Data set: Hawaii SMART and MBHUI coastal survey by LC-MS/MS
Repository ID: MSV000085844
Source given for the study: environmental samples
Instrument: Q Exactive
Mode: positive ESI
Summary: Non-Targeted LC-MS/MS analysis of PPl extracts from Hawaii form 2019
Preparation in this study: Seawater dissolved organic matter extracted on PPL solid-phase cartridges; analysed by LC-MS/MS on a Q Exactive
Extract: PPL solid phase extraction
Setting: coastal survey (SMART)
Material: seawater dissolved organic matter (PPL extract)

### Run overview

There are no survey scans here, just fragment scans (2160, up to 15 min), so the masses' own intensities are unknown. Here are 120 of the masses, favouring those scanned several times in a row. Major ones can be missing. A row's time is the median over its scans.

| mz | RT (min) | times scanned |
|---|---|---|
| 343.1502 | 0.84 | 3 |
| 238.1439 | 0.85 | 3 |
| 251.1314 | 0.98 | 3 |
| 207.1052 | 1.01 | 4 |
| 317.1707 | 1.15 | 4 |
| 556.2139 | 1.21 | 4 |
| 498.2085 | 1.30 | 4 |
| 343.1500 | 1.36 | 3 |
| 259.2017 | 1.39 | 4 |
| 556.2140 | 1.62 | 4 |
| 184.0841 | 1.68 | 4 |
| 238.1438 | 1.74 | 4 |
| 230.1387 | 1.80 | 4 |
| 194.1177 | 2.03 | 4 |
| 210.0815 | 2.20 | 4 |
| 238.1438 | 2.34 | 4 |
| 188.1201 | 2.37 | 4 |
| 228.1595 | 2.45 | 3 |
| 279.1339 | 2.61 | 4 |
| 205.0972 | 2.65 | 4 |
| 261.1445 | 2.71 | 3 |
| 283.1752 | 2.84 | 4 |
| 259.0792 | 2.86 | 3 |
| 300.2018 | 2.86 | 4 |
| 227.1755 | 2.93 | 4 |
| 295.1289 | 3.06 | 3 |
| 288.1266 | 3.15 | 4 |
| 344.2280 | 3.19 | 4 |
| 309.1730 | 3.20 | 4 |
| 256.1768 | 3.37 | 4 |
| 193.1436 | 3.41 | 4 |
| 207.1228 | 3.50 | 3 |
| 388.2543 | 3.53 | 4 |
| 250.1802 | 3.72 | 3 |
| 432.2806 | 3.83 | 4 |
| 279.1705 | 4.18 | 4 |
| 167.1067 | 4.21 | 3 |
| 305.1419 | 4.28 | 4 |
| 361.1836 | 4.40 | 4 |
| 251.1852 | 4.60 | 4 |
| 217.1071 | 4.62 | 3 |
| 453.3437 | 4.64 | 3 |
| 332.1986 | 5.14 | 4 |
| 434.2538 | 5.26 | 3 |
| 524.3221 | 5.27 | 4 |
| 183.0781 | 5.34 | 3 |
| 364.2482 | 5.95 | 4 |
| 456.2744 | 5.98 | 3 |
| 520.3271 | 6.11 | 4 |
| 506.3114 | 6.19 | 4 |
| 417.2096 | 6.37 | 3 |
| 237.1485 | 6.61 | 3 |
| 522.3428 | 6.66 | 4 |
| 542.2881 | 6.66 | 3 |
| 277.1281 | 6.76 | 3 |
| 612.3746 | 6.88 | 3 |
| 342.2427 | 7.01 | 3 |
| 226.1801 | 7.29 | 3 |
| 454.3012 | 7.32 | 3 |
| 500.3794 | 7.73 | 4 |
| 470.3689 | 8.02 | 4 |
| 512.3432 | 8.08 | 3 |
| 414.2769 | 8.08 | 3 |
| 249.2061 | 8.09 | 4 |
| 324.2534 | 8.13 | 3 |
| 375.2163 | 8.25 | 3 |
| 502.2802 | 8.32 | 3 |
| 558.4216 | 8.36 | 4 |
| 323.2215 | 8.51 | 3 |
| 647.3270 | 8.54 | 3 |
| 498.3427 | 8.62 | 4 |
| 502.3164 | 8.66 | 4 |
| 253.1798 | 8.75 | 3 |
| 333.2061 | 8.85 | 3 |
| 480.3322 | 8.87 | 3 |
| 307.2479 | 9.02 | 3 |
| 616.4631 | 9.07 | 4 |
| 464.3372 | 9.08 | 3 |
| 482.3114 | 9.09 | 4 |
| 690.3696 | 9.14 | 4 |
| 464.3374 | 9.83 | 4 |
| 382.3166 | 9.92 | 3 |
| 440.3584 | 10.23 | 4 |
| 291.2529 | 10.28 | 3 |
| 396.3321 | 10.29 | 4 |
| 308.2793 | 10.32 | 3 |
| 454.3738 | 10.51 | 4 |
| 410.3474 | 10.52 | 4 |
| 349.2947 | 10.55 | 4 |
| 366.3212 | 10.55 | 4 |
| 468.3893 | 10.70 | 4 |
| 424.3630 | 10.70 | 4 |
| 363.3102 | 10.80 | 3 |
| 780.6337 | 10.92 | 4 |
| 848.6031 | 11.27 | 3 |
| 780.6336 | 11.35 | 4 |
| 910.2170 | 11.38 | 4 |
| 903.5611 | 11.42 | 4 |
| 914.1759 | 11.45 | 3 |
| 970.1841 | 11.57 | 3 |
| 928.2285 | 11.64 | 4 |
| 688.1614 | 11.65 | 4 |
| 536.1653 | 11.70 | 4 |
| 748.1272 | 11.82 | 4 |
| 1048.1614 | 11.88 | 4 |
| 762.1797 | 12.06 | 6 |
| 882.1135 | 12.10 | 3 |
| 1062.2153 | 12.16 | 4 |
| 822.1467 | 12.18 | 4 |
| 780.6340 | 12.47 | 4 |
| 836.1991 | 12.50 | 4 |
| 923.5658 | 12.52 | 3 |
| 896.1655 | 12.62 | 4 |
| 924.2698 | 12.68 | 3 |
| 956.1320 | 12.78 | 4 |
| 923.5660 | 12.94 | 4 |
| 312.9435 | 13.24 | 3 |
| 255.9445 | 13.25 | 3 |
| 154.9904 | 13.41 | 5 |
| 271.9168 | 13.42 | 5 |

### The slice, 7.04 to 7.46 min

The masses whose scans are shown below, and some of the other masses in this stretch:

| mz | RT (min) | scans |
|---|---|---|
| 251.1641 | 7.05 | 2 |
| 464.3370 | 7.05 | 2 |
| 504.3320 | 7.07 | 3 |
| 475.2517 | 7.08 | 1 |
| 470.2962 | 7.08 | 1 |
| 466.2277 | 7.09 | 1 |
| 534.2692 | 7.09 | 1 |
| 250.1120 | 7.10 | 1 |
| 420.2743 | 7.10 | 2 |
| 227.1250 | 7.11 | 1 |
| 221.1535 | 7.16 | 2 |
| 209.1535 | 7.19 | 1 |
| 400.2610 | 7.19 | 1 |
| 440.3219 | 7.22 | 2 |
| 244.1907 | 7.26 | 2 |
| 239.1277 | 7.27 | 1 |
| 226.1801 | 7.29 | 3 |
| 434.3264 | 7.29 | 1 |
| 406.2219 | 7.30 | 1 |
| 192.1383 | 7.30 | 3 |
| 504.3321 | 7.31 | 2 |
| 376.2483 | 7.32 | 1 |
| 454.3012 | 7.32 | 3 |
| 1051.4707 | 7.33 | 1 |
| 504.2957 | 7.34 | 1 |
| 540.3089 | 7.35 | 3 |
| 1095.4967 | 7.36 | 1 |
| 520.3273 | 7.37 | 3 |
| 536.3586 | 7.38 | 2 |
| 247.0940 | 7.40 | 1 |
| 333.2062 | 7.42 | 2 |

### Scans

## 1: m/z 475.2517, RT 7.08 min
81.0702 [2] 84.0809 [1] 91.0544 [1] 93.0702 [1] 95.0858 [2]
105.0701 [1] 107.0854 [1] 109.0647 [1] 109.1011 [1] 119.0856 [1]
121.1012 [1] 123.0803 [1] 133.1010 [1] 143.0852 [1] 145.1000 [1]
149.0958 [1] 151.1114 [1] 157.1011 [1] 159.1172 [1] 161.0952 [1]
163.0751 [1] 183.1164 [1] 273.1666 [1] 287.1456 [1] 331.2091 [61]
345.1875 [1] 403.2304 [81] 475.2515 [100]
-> C21H40NaO10+; most likely C21H40O10 as [M+Na]+. No structure assigned. Confidence 0.83. Class: Carboxylic acids and derivatives.
Assigned peaks: 331.2091 = C15H32NaO6+; 403.2304 = C18H36NaO8+ (loss of C3H4O2); 475.2515 = C21H40NaO10+ (precursor)

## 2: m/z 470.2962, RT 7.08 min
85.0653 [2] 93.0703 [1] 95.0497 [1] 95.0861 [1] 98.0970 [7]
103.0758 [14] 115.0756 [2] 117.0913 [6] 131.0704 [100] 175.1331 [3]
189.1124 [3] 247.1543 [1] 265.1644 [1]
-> Appears at about the same time as scan 1, and together they fit one molecule, C21H40O10, as [M+Na]+ there and [M+NH4]+ here. The ion is then C21H44NO10+.
Assigned peaks: 103.0758 = C5H11O2+; 117.0913 = C6H13O2+; 131.0704 = C6H11O3+

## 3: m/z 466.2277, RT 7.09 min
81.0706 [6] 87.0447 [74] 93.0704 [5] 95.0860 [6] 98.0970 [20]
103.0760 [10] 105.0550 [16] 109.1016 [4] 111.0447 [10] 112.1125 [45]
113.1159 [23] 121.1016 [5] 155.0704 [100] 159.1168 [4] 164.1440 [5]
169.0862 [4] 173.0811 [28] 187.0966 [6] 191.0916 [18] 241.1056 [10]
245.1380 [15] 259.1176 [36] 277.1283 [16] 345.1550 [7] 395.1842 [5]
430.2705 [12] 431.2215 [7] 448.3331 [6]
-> Best ion formula, uncertain: C20H36NO11+. This scan alone may not settle the call. Confidence 0.83.
Assigned peaks: 81.0706 = C6H9+; 87.0447 = C4H7O2+; 93.0704 = C7H9+; 95.0860 = C7H11+; 103.0760 = C5H11O2+; 105.0550 = C4H9O3+; 109.1016 = C8H13+; 111.0447 = C6H7O2+; 121.1016 = C9H13+; 155.0704 = C8H11O3+; 159.1168 = C12H15+; 164.1440 = C11H18N+; 169.0862 = C9H13O3+; 173.0811 = C8H13O4+; 187.0966 = C9H15O4+; 191.0916 = C8H15O5+; 245.1380 = C12H21O5+; 259.1176 = C12H19O6+; 277.1283 = C12H21O7+; 345.1550 = C16H25O8+

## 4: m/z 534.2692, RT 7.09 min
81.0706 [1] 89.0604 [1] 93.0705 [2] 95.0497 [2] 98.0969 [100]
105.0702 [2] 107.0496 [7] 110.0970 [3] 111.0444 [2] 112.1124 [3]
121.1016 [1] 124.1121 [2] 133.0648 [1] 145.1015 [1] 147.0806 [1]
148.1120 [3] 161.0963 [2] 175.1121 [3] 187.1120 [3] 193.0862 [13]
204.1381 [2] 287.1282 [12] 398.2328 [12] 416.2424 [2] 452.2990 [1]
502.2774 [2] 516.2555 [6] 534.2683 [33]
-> Candidate ion formulas, none certain: C28H40NO9+, score 0.90. Top candidate: [M+H]+ of C28H39NO9. Under C28H40NO9+: fragments: 398.2328 C24H32NO4+, 287.1282 C17H19O4+, 193.0862 C11H13O3+, 107.0496 C7H7O+, 98.0969 C6H12N+.

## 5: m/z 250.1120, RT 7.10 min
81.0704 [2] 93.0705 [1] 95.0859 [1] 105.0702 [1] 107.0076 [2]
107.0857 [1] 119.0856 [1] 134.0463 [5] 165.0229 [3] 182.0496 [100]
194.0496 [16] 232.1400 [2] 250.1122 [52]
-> Tentatively N-(3-methylbut-2-enyl)-2-methylsulfanyl-7H-purin-6-amine, CSc1nc(NCC=C(C)C)c2[nH]cnc2n1 (C11H15N5S, [M+H]+). Confidence 0.60.
Assigned peaks: 134.0463 = C5H4N5+; 182.0496 = C6H8N5S+ (loss of C5H8); 194.0496 = C7H8N5S+ (loss of C4H8); 250.1122 = C11H16N5S+ (precursor)
Possible structures for C11H15N5S [M+H]+ (probability): N-(3-methylbut-2-enyl)-2-methylsulfanyl-7H-purin-6-amine, CSc1nc(NCC=C(C)C)c2[nH]cnc2n1 0.60; not listed 0.40

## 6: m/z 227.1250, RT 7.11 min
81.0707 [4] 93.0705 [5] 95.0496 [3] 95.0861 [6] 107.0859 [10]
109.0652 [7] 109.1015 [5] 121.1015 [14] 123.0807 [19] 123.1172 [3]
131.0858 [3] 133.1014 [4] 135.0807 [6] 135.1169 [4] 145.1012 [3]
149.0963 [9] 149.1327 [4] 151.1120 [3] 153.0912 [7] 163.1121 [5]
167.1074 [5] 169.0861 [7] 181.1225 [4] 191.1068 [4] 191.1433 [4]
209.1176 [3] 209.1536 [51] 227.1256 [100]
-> C10H20NaO4+; most likely C10H20O4 as [M+Na]+. No structure assigned. This scan alone may not settle the call. Confidence 0.79.
Assigned peaks: 81.0707 = C6H9+; 93.0705 = C7H9+; 95.0496 = C6H7O+; 95.0861 = C7H11+; 107.0859 = C8H11+; 109.0652 = C7H9O+; 109.1015 = C8H13+; 121.1015 = C9H13+; 123.0807 = C8H11O+; 123.1172 = C9H15+; 131.0858 = C10H11+; 133.1014 = C10H13+; 135.0807 = C9H11O+; 135.1169 = C10H15+; 149.0963 = C10H13O+; 151.1120 = C10H15O+; 153.0912 = C9H13O2+; 167.1074 = C10H15O2+; 227.1256 = C10H20NaO4+ (precursor)

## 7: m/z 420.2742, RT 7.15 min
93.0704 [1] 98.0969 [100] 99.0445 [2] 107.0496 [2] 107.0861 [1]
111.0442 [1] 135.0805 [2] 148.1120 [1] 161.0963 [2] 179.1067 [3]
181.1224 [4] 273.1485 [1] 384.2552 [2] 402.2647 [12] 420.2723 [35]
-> Composition C24H38NO5+; not identified further. Confidence 0.99.
Assigned peaks: 98.0969 = C6H12N+; 402.2647 = C24H36NO4+ (loss of H2O); 420.2723 = C24H38NO5+ (precursor)

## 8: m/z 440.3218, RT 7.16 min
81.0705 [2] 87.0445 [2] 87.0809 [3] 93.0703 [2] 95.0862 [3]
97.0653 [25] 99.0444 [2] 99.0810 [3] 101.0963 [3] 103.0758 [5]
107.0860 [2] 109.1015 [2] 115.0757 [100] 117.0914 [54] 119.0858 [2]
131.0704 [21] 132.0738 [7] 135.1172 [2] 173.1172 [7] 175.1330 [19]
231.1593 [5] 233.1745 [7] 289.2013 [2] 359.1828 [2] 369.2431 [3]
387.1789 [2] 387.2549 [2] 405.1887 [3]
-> C21H46NO8+; most likely C21H42O8 as [M+NH4]+. No structure assigned. Confidence 0.95. Class: Organooxygen compounds.
Assigned peaks: 97.0653 = C6H9O+; 103.0758 = C5H11O2+; 115.0757 = C6H11O2+; 117.0914 = C6H13O2+; 131.0704 = C6H11O3+; 173.1172 = C9H17O3+; 175.1330 = C9H19O3+; 231.1593 = C12H23O4+; 233.1745 = C12H25O4+
Possible structures for C21H42O8 [M+NH4]+ (probability): CC(O)COC(C)COC(C)COC(C)COC(C)COC(C)COCC1CO1 (in silico) 0.13; not listed 0.87

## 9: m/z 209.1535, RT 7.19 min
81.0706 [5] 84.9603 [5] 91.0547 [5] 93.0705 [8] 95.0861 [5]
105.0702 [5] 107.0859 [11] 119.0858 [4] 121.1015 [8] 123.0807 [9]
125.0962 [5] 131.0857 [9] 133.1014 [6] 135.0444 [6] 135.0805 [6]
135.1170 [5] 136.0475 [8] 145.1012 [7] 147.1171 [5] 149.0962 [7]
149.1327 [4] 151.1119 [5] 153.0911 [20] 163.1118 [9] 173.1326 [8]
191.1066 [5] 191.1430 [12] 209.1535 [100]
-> Composition C13H21O2+; not identified further. Confidence 1.00.
Assigned peaks: 81.0706 = C6H9+; 91.0547 = C7H7+; 93.0705 = C7H9+; 95.0861 = C7H11+; 105.0702 = C8H9+; 107.0859 = C8H11+; 119.0858 = C9H11+ (loss of C4H10O2); 121.1015 = C9H13+ (loss of C4H8O2); 123.0807 = C8H11O+ (loss of C5H10O); 125.0962 = C8H13O+ (loss of C5H8O); 131.0857 = C10H11+; 133.1014 = C10H13+ (loss of C3H8O2); 135.0805 = C9H11O+ (loss of C4H10O); 135.1170 = C10H15+ (loss of C3H6O2); 145.1012 = C11H13+; 147.1171 = C11H15+ (loss of C2H6O2); 149.0962 = C10H13O+ (loss of C3H8O); 149.1327 = C11H17+ (loss of C2H4O2); 151.1119 = C10H15O+ (loss of C3H6O); 153.0911 = C9H13O2+ (loss of C4H8); 163.1118 = C11H15O+ (loss of C2H6O); 173.1326 = C13H17+ (loss of 2 H2O); 191.1430 = C13H19O+ (loss of H2O); 209.1535 = C13H21O2+ (precursor)

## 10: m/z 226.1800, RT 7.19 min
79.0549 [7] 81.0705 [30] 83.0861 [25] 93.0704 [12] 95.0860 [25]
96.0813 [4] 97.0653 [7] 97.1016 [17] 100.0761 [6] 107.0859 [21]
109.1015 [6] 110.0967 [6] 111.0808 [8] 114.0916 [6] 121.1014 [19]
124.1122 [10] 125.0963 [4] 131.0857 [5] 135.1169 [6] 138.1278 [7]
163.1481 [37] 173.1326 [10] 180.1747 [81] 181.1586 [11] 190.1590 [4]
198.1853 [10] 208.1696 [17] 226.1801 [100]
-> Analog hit: Brassylic acid | O=C(O)CCCCCCCCCCCC(=O)O | [M+H-H2O]+ | delta -0.9840 | +HN -O. Ion formula C13H24NO2+. Likely change: O replaced by NH (such as acid to amide). The scaffold is a hypothesis.
Assigned peaks: 79.0549 = C6H7+; 81.0705 = C6H9+; 83.0861 = C6H11+; 93.0704 = C7H9+; 95.0860 = C7H11+; 96.0813 = C6H10N+; 97.0653 = C6H9O+; 97.1016 = C7H13+; 100.0761 = C5H10NO+; 107.0859 = C8H11+; 109.1015 = C8H13+; 110.0967 = C7H12N+; 111.0808 = C7H11O+; 114.0916 = C6H12NO+; 121.1014 = C9H13+; 124.1122 = C8H14N+; 125.0963 = C8H13O+; 131.0857 = C10H11+; 135.1169 = C10H15+ (loss of C3H9NO2); 138.1278 = C9H16N+ (loss of C4H8O2); 163.1481 = C12H19+ (loss of CH5NO2); 173.1326 = C13H17+ (loss of 2 H2O + NH3); 180.1747 = C12H22N+ (loss of CH2O2); 181.1586 = C12H21O+ (loss of CH3NO); 190.1590 = C13H20N+ (loss of 2 H2O); 208.1696 = C13H22NO+ (loss of H2O); 226.1801 = C13H24NO2+ (precursor)

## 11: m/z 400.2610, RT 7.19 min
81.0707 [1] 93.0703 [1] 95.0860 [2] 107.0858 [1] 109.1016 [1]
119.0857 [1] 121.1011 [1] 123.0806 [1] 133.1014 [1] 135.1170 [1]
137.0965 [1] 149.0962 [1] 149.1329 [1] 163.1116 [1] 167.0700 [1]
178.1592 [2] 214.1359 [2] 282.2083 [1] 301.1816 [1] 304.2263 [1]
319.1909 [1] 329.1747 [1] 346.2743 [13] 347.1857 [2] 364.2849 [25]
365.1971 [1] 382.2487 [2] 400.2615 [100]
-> [M+H]+ of C22H38ClNO3; a weak lead is CCCC1(C(O)C(Cl)CCN2CCCC2CC=CCCCC(=O)O)CCC1 or something close to it. Confidence 0.50.
Assigned peaks: 81.0707 = C6H9+; 93.0703 = C7H9+; 95.0860 = C7H11+; 107.0858 = C8H11+; 109.1016 = C8H13+; 121.1011 = C9H13+; 178.1592 = C12H20N+; 214.1359 = C12H21ClN+; 346.2743 = C22H36NO2+; 364.2849 = C22H38NO3+ (loss of HCl); 400.2615 = C22H39ClNO3+ (precursor)

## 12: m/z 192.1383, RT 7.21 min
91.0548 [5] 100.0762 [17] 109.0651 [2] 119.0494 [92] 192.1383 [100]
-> DEET, CCN(CC)C(=O)c1cccc(C)c1 or a close isomer (C12H17NO, [M+H]+). Confidence 0.95. Class: Benzene and substituted derivatives.
Assigned peaks: 91.0548 = C7H7+; 100.0762 = C5H10NO+ (loss of C7H8); 119.0494 = C8H7O+ (loss of C4H11N); 192.1383 = C12H18NO+ (precursor)
Possible structures for C12H17NO [M+H]+ (probability): DEET, CCN(CC)C(=O)c1cccc(C)c1 0.47; not listed 0.53

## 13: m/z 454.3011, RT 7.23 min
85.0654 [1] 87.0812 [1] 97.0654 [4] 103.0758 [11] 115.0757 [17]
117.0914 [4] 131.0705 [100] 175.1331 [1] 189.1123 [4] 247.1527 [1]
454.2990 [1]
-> Best ion formula, uncertain: C21H44NO9+. Confidence 0.66.
Assigned peaks: 97.0654 = C6H9O+; 103.0758 = C5H11O2+; 115.0757 = C6H11O2+; 131.0705 = C6H11O3+; 454.2990 = C21H44NO9+ (precursor)

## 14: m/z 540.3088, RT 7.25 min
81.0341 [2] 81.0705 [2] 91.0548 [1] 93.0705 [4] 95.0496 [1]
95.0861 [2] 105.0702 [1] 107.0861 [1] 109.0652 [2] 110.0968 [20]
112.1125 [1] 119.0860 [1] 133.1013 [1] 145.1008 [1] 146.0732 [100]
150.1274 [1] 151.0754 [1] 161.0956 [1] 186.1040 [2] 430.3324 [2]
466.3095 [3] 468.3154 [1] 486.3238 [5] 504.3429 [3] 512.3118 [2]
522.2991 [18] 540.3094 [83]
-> Formula only (level 4): C28H46NO7P, [M+H]+.
Assigned peaks: 110.0968 = C7H12N+; 522.2991 = C28H45NO6P+ (loss of H2O); 540.3094 = C28H47NO7P+ (precursor)

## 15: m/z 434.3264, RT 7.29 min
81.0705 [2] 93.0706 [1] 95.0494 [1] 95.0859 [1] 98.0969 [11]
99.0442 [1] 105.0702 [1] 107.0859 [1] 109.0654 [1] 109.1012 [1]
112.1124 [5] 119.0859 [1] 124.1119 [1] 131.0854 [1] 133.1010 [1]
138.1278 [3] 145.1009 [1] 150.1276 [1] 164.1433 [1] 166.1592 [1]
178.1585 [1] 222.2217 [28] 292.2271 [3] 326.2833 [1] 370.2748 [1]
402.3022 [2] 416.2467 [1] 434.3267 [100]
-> Composition C26H44NO4+; not identified further. Confidence 0.99.
Assigned peaks: 81.0705 = C6H9+; 95.0859 = C7H11+; 98.0969 = C6H12N+; 107.0859 = C8H11+; 112.1124 = C7H14N+; 138.1278 = C9H16N+; 222.2217 = C15H28N+; 292.2271 = C18H30NO2+; 402.3022 = C25H40NO3+ (loss of CH4O); 434.3267 = C26H44NO4+ (precursor)

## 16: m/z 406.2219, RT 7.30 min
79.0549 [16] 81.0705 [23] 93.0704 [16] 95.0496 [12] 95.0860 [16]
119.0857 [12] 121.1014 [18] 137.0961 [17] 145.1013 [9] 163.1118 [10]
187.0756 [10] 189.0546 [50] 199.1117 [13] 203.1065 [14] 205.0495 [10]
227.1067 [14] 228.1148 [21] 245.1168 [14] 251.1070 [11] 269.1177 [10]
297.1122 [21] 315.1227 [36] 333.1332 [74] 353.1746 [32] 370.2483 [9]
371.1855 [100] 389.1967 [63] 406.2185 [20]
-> C22H32NO6+; most likely C22H28O6 as [M+NH4]+. No structure assigned. Confidence 0.97.
Assigned peaks: 79.0549 = C6H7+; 81.0705 = C6H9+; 93.0704 = C7H9+; 95.0496 = C6H7O+; 95.0860 = C7H11+; 119.0857 = C9H11+; 121.1014 = C9H13+; 137.0961 = C9H13O+; 145.1013 = C11H13+; 163.1118 = C11H15O+; 187.0756 = C12H11O2+; 189.0546 = C11H9O3+; 199.1117 = C14H15O+; 203.1065 = C13H15O2+; 205.0495 = C11H9O4+; 227.1067 = C15H15O2+; 228.1148 = C15H16O2+•; 245.1168 = C15H17O3+; 333.1332 = C18H21O6+ (loss of C4H11N); 353.1746 = C22H25O4+ (loss of 2 H2O + NH3); 371.1855 = C22H27O5+ (loss of H2O + NH3); 389.1967 = C22H29O6+ (loss of NH3); 406.2185 = C22H32NO6+ (precursor)

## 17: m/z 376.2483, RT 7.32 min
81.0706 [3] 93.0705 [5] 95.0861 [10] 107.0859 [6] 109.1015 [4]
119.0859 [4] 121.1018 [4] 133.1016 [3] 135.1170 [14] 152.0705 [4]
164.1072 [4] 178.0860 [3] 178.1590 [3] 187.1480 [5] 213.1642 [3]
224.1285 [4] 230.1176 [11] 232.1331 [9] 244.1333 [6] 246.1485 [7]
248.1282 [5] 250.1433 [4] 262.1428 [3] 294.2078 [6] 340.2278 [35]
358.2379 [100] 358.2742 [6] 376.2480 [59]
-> Composition C22H34NO4+; not identified further. Confidence 1.00.
Assigned peaks: 93.0705 = C7H9+; 95.0861 = C7H11+; 107.0859 = C8H11+; 109.1015 = C8H13+; 135.1170 = C10H15+; 152.0705 = C8H10NO2+; 187.1480 = C14H19+; 230.1176 = C14H16NO2+; 232.1331 = C14H18NO2+; 244.1333 = C15H18NO2+; 246.1485 = C15H20NO2+; 248.1282 = C14H18NO3+; 294.2078 = C17H28NO3+ (loss of C5H6O); 340.2278 = C22H30NO2+ (loss of 2 H2O); 358.2379 = C22H32NO3+ (loss of H2O); 376.2480 = C22H34NO4+ (precursor)

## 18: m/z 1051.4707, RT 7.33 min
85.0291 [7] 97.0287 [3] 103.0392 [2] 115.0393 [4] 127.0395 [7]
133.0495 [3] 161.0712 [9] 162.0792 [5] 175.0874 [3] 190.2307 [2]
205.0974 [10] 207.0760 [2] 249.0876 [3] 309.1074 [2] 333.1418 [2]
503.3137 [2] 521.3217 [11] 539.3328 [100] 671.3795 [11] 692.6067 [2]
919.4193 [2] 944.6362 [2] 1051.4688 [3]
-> By mass alone: 127.0395 C6H7O3+, 85.0291 C4H5O2+.

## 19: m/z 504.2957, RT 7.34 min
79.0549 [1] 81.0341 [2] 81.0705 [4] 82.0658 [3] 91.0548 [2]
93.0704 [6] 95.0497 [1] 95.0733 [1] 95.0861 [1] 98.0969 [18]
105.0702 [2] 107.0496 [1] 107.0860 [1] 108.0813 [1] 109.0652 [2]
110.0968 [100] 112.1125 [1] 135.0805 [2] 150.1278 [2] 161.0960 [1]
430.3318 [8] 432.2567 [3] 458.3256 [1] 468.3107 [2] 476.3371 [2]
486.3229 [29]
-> Composition C28H42NO7+; not identified further. Another ion of the same compound would help confirm this. Confidence 0.94.
Assigned peaks: 93.0704 = C7H9+; 98.0969 = C6H12N+; 110.0968 = C7H12N+

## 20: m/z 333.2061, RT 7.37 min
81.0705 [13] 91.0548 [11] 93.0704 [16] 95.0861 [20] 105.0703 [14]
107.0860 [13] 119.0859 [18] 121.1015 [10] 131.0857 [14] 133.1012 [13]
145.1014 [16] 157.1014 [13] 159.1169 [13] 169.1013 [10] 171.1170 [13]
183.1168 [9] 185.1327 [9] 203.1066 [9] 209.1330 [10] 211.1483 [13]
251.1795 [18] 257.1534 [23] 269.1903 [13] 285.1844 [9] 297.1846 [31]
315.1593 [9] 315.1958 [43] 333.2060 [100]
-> C20H29O4+; most likely C20H28O4 as [M+H]+. No structure assigned. Confidence 0.73.
Assigned peaks: 81.0705 = C6H9+; 91.0548 = C7H7+; 93.0704 = C7H9+; 95.0861 = C7H11+; 105.0703 = C8H9+; 107.0860 = C8H11+; 119.0859 = C9H11+; 121.1015 = C9H13+; 131.0857 = C10H11+; 133.1012 = C10H13+; 145.1014 = C11H13+; 157.1014 = C12H13+; 159.1169 = C12H15+; 169.1013 = C13H13+; 171.1170 = C13H15+; 183.1168 = C14H15+; 185.1327 = C14H17+; 203.1066 = C13H15O2+; 211.1483 = C16H19+; 251.1795 = C19H23+; 257.1534 = C17H21O2+ (loss of C3H8O2); 269.1903 = C19H25O+ (loss of CH2O2 + H2O); 315.1958 = C20H27O3+ (loss of H2O); 333.2060 = C20H29O4+ (precursor)
Possible structures (probability): Andrographolide, C=C1CCC2C(C)(CO)C(O)CCC2(C)C1CC=C1C(=O)OCC1O as [M+H-H2O]+ 0.16; C=C1CCC2C(C)(CO)C(O)CCC2(C)C1C=CC1=CCOC1=O as [M+H]+ 0.05; CC1(CO)C(O)CCC2(C)C(CCC3=CCOC3=O)C(CO)=CCC12 as [M+H-H2O]+ 0.04; not listed 0.75

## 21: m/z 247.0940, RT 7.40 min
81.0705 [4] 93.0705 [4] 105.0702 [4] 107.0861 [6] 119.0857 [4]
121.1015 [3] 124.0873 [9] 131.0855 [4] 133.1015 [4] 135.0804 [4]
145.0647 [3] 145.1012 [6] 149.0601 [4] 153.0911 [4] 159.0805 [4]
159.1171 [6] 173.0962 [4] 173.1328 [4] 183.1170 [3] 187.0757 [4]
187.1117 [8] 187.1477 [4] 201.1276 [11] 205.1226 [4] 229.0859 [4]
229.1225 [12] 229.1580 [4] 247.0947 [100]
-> C12H16NaO4+; most likely C12H16O4 as [M+Na]+. No structure assigned. Confidence 0.83.
Assigned peaks: 81.0705 = C6H9+; 93.0705 = C7H9+; 105.0702 = C8H9+; 107.0861 = C8H11+; 119.0857 = C9H11+; 121.1015 = C9H13+; 131.0855 = C10H11+; 133.1015 = C10H13+; 135.0804 = C9H11O+; 145.0647 = C10H9O+; 145.1012 = C11H13+; 149.0601 = C9H9O2+ (loss of C3H7NaO2); 153.0911 = C9H13O2+ (loss of C3H3NaO2); 159.0805 = C11H11O+; 173.0962 = C12H13O+; 187.0757 = C12H11O2+; 247.0947 = C12H16NaO4+ (precursor)

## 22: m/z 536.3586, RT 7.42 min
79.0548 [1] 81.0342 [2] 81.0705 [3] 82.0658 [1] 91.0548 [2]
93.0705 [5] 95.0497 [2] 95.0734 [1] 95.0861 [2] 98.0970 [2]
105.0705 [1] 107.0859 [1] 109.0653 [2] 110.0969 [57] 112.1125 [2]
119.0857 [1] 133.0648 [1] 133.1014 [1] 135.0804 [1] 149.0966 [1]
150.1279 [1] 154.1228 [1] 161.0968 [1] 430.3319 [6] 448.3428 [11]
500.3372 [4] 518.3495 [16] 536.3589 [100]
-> Composition C30H50NO7+; not identified further. Confidence 0.99.
Assigned peaks: 81.0705 = C6H9+; 93.0705 = C7H9+; 98.0970 = C6H12N+; 110.0969 = C7H12N+; 430.3319 = C27H44NO3+; 448.3428 = C27H46NO4+ (loss of C3H4O3); 500.3372 = C30H46NO5+ (loss of 2 H2O); 518.3495 = C30H48NO6+ (loss of H2O); 536.3589 = C30H50NO7+ (precursor)

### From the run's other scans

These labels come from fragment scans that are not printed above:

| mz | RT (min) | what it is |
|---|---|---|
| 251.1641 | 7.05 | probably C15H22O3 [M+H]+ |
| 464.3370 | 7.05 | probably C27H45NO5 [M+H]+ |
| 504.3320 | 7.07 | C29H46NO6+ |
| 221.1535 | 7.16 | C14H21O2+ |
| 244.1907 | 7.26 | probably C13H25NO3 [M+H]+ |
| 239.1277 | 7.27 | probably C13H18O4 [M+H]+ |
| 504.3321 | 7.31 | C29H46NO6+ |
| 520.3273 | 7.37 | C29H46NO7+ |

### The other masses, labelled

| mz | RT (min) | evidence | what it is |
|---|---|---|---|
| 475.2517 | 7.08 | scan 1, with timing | probably [M+Na]+ of the molecule that gives 470.2962 (C21H40O10) |
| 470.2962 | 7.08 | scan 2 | probably C21H40O10 [M+NH4]+ |
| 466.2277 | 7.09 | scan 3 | tentatively C20H36NO11+ |
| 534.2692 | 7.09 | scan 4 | no label |
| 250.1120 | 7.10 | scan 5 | tentatively N-(3-methylbut-2-enyl)-2-methylsulfanyl-7H-purin-6-amine, C11H15N5S [M+H]+ |
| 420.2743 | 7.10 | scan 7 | C24H38NO5+ |
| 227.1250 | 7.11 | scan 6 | probably C10H20O4 [M+Na]+ |
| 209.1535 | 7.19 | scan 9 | C13H21O2+ |
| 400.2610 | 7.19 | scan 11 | tentatively CCCC1(C(O)C(Cl)CCN2CCCC2CC=CCCCC(=O)O)CCC1 or an isomer, C22H38ClNO3 [M+H]+ |
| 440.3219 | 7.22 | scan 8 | probably C21H42O8 [M+NH4]+ |
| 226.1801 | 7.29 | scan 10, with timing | probably [M+H-H2O]+ of the molecule that gives 244.1907 (C13H25NO3) |
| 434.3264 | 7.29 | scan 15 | C26H44NO4+ |
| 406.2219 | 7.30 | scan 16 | probably C22H28O6 [M+NH4]+ |
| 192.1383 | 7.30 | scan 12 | DEET or an isomer, C12H17NO [M+H]+ |
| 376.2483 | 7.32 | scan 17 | C22H34NO4+ |
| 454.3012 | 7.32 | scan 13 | tentatively C21H44NO9+ |
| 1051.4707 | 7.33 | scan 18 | no label |
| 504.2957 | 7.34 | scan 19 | probably C28H42NO7+ |
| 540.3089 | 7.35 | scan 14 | probably C28H46NO7P [M+H]+ |
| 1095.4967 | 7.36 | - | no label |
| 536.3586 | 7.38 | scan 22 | C30H50NO7+ |
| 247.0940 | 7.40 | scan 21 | probably C12H16O4 [M+Na]+ |
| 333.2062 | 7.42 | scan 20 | probably C20H28O4 [M+H]+ |

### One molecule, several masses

- At 7.08 min, 2 masses probably come from one molecule, C21H40O10: 470.2962 [M+NH4]+ and 475.2517 [M+Na]+.
- At 7.26 min, 2 masses probably come from one molecule, C13H25NO3: 244.1907 [M+H]+ and 226.1801 [M+H-H2O]+.